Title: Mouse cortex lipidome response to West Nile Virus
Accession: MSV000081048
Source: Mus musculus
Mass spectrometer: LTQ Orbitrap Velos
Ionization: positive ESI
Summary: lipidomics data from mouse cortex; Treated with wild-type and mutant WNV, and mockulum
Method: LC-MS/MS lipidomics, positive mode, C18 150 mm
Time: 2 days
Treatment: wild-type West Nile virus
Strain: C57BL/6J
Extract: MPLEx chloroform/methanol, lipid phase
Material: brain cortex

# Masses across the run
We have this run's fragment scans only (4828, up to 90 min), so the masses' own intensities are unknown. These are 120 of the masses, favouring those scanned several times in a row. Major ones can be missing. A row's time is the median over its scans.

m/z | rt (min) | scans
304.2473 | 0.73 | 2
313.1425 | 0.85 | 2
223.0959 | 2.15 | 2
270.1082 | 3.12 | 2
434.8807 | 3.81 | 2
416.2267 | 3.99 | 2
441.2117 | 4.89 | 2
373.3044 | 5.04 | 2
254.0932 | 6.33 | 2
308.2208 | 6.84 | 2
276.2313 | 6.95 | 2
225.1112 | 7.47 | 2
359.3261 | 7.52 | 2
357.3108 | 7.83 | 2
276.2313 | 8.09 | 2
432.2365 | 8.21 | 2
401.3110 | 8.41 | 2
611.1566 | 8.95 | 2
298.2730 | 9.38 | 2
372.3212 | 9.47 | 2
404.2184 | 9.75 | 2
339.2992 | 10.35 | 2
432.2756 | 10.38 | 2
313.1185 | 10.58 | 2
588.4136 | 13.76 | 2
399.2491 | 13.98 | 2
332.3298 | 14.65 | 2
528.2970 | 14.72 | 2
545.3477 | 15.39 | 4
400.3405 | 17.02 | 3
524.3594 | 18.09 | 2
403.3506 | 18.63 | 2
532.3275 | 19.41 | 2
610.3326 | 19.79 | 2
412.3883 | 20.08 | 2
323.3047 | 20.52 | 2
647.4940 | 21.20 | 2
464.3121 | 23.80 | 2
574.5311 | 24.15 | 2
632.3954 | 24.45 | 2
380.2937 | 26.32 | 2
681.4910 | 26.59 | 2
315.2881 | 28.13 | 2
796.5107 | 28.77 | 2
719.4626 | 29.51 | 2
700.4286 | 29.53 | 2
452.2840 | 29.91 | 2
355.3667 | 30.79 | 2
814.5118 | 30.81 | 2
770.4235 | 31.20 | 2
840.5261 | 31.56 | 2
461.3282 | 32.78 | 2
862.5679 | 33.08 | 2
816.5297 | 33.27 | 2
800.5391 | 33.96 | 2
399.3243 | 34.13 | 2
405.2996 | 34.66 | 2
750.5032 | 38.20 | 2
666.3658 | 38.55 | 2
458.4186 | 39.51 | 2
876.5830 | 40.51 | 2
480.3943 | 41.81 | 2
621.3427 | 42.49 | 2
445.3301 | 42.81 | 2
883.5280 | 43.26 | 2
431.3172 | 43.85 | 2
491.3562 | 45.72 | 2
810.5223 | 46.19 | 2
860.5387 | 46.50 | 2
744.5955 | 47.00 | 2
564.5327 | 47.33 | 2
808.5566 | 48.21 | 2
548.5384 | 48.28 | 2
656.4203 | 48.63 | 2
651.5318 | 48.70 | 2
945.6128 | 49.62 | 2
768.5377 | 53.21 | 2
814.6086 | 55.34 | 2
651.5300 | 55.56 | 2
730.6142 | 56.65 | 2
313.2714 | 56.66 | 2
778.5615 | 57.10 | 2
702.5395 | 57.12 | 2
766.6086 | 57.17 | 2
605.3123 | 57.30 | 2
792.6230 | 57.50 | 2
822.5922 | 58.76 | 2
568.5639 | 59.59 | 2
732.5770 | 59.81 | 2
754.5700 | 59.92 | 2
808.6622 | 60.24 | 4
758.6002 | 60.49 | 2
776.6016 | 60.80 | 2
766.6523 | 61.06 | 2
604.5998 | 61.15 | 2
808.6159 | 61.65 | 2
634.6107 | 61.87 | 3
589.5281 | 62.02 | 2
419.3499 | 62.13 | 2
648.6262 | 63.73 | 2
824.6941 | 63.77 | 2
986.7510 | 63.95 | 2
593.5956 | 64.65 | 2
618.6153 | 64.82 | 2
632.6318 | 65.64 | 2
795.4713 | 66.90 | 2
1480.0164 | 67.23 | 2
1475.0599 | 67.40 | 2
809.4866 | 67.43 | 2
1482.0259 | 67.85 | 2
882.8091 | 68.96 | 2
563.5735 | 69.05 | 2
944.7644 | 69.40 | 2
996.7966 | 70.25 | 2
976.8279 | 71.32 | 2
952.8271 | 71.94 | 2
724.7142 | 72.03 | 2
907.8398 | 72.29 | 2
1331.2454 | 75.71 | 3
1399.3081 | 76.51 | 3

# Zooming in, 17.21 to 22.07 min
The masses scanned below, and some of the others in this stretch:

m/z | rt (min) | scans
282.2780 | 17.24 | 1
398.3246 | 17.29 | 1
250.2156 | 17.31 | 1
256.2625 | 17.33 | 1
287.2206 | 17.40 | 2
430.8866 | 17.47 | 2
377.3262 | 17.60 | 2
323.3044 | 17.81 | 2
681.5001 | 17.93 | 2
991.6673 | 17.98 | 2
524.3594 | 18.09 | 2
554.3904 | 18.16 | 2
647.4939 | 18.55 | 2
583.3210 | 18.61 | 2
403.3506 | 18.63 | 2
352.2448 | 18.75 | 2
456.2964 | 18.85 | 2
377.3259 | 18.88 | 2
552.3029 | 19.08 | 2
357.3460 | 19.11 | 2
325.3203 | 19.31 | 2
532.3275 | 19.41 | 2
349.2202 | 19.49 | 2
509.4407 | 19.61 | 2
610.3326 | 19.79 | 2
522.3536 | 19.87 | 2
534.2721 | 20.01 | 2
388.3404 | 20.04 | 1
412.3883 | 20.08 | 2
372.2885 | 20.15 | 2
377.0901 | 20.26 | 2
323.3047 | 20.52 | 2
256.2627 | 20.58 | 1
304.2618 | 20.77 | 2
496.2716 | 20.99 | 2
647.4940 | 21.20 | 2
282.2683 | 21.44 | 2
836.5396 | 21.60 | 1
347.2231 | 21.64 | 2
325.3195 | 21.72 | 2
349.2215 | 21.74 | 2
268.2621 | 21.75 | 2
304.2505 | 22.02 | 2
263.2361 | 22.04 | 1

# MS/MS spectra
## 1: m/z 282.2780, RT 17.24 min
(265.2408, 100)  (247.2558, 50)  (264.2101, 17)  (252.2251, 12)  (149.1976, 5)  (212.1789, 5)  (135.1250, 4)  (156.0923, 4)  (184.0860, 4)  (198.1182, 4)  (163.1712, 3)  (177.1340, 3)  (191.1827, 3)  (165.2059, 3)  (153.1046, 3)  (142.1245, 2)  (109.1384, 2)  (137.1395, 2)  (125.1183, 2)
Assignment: Best ion formula, uncertain: C18H36NO+.

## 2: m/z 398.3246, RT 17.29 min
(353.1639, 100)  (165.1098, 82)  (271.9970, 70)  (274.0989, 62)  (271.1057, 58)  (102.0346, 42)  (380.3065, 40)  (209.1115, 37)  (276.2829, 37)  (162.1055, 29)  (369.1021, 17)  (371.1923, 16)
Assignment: Best ion formula, uncertain: C23H44NO4+. This scan alone may not settle the call.

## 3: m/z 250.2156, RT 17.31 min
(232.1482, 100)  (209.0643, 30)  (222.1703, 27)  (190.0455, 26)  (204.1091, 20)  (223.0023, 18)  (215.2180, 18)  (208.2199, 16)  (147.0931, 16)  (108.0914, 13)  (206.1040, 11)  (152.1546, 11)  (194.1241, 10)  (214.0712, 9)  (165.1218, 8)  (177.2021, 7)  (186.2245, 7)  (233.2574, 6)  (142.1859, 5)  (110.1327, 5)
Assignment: Best ion formula, uncertain: C16H28NO+. This scan alone may not settle the call. Much of the strong signal is not assigned to this ion.

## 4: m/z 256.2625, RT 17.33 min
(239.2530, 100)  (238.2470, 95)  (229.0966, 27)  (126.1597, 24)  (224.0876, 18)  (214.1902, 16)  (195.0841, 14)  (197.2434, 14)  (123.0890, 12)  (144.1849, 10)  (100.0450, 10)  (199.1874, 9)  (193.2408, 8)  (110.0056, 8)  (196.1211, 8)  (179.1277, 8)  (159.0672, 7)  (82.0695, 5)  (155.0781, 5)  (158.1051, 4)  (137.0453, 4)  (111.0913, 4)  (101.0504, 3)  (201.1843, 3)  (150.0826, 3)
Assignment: Best ion formula, uncertain: C16H34NO+.

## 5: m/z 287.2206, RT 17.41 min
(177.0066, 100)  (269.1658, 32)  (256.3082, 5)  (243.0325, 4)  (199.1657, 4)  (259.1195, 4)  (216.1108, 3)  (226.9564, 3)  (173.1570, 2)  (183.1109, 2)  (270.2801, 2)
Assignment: Best ion formula, uncertain: C16H31O4+. This ion alone may not settle the call. Much of the strong signal is not assigned to this ion.

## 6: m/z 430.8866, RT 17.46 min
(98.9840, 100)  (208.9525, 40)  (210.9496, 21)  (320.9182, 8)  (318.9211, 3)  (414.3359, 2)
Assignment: Reads as inorganic or metal-containing ion. (p = 0.80)

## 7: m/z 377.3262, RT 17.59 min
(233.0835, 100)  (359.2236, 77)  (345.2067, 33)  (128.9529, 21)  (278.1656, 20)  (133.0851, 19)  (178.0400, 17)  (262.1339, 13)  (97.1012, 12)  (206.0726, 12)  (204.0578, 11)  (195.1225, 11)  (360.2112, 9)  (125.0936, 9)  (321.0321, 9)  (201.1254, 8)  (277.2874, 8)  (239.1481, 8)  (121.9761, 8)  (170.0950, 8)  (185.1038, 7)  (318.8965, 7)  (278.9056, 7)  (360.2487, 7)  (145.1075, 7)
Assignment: By mass alone: 145.1075 C5H13N4O+, 97.1012 C7H13+.

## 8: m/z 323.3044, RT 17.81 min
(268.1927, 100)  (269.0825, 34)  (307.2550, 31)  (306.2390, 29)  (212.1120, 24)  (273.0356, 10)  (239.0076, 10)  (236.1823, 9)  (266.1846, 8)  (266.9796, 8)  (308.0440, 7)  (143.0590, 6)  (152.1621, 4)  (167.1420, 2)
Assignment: The ion is C20H39N2O+. This scan alone may not settle the call. Much of the strong signal is not assigned to this ion.

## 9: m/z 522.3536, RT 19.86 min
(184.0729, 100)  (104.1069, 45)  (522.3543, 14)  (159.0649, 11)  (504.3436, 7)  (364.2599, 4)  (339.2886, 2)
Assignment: Lipid: LPC 18:1 (C26H52NO7P, [M+H]+). The chain is known only by its carbons and double bonds.
Annotated peaks: 104.1069 C5H14NO+; 159.0649 C7H11O4+; 184.0729 C5H15NO4P+; 364.2599 C18H39NO4P+ loss of C8H14O3; 504.3436 C26H51NO6P+ loss of H2O; 522.3543 C26H53NO7P+ precursor

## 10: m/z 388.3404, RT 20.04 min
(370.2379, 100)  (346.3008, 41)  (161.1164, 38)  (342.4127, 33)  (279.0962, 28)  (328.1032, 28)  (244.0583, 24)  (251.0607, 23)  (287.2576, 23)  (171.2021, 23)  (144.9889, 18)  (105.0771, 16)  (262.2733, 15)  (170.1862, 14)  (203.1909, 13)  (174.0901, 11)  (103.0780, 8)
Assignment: The ion is C22H46NO4+. This scan alone may not settle the call.

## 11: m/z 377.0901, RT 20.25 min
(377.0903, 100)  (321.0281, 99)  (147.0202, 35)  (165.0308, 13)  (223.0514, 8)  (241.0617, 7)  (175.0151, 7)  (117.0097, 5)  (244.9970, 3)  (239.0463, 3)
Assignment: Reads as metal adduct ion. (p = 0.66)

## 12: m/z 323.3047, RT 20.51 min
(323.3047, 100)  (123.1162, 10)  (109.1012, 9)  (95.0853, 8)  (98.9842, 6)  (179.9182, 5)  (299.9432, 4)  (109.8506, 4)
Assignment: The ion is C20H39N2O+. (p = 0.98).
Annotated peaks: 95.0853 C7H11+; 109.1012 C8H13+; 123.1162 C9H15+; 323.3047 C20H39N2O+ precursor

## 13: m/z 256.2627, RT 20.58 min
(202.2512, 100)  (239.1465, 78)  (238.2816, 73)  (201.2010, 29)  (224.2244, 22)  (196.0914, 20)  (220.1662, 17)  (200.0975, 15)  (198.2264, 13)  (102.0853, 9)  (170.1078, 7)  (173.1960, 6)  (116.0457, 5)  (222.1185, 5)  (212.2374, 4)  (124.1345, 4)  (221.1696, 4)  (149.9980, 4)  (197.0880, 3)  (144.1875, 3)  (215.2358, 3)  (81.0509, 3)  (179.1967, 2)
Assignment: Best ion formula, uncertain: C16H34NO+. This scan alone may not settle the call.

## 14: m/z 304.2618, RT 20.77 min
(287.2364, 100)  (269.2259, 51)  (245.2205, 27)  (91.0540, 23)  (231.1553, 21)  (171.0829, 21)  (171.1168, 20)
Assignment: The ion is C20H34NO+. (p = 0.99).
Annotated peaks: 91.0540 C7H7+; 269.2259 C20H29+ loss of H2O + NH3; 287.2364 C20H31O+ loss of NH3

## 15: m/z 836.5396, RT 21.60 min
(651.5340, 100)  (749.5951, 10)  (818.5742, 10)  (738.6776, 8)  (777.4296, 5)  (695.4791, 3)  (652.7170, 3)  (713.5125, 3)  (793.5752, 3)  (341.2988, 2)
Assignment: phosphatidylserine; PS 40:6; C46H78NO10P; [M+H]+. Sum composition; the individual chains are not resolved.

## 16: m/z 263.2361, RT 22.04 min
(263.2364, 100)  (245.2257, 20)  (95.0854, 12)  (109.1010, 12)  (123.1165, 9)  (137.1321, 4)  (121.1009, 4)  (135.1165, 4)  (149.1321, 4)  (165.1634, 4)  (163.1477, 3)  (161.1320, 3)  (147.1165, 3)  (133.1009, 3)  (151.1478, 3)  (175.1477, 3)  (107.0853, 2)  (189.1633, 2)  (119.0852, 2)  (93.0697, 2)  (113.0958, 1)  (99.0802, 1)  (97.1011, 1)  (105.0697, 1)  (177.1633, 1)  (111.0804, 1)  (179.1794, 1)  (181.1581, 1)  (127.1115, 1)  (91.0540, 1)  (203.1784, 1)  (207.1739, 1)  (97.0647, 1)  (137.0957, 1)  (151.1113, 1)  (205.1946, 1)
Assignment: The ion is C18H31O+. (p = 1.00). Class: Fatty Acyls.
Annotated peaks: 91.0540 C7H7+ loss of C11H24O; 93.0697 C7H9+ loss of C11H22O; 95.0854 C7H11+ loss of C11H20O; 97.1011 C7H13+ loss of C11H18O; 99.0802 C6H11O+ loss of C12H20; 105.0697 C8H9+ loss of C10H22O; 107.0853 C8H11+ loss of C10H20O; 109.1010 C8H13+ loss of C10H18O; 111.0804 C7H11O+ loss of C11H20; 113.0958 C7H13O+ loss of C11H18; 119.0852 C9H11+ loss of C9H20O; 121.1009 C9H13+ loss of C9H18O; 123.1165 C9H15+ loss of C9H16O; 127.1115 C8H15O+ loss of C10H16; 133.1009 C10H13+ loss of C8H18O; 135.1165 C10H15+ loss of C8H16O; 137.1321 C10H17+ loss of C8H14O; 147.1165 C11H15+ loss of C7H16O; 149.1321 C11H17+ loss of C7H14O; 151.1478 C11H19+ loss of C7H12O; 161.1320 C12H17+ loss of C6H14O; 163.1477 C12H19+ loss of C6H12O; 165.1634 C12H21+ loss of C6H10O; 175.1477 C13H19+ loss of C5H12O; 177.1633 C13H21+ loss of C5H10O; 179.1794 C13H23+ loss of C5H8O; 181.1581 C12H21O+ loss of C6H10; 189.1633 C14H21+ loss of C4H10O; 245.2257 C18H29+ loss of H2O; 263.2364 C18H31O+ precursor

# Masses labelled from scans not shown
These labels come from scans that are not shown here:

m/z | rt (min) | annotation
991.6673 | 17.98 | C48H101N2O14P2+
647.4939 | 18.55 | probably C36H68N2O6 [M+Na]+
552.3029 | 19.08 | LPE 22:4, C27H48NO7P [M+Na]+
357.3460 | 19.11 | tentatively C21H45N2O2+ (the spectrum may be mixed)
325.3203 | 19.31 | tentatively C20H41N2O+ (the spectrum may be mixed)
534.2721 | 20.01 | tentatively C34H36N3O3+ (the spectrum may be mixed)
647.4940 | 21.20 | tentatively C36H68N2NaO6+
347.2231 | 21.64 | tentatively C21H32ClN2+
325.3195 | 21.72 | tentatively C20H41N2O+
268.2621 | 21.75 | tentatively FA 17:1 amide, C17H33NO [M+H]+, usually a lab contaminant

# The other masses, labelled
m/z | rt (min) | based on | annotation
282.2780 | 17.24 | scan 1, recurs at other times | tentatively C18H36NO+ (perhaps background, or a peak's tail)
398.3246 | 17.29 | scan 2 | tentatively C23H44NO4+
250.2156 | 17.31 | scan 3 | tentatively C16H28NO+ (the spectrum may be mixed)
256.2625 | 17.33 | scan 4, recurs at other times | tentatively C16H34NO+ (perhaps background, or a peak's tail)
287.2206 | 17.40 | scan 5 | tentatively C16H31O4+ (the spectrum may be mixed)
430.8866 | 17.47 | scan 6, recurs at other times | probably an inorganic or metal-containing ion (perhaps background, or a peak's tail)
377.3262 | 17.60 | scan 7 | not assigned
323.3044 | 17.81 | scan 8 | probably C20H39N2O+ (the spectrum may be mixed)
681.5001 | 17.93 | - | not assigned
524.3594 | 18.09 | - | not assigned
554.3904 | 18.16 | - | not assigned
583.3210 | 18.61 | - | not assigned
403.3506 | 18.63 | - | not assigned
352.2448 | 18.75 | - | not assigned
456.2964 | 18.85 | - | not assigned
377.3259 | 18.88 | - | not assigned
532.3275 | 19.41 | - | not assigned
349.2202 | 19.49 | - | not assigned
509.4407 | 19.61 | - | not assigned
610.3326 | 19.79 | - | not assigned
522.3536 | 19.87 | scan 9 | LPC 18:1, C26H52NO7P [M+H]+
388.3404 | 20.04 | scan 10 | probably C22H46NO4+
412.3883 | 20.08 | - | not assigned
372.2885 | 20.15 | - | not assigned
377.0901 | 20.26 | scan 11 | probably a metal adduct ion
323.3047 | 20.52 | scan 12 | C20H39N2O+
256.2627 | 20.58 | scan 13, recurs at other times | tentatively C16H34NO+ (perhaps background, or a peak's tail)
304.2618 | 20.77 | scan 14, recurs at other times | C20H34NO+ (perhaps background, or a peak's tail)
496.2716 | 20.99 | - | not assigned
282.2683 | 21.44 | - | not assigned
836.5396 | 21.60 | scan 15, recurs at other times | PS 40:6, C46H78NO10P [M+H]+ (perhaps background, or a peak's tail)
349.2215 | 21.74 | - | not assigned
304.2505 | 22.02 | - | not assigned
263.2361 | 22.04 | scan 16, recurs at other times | C18H31O+ (perhaps background, or a peak's tail)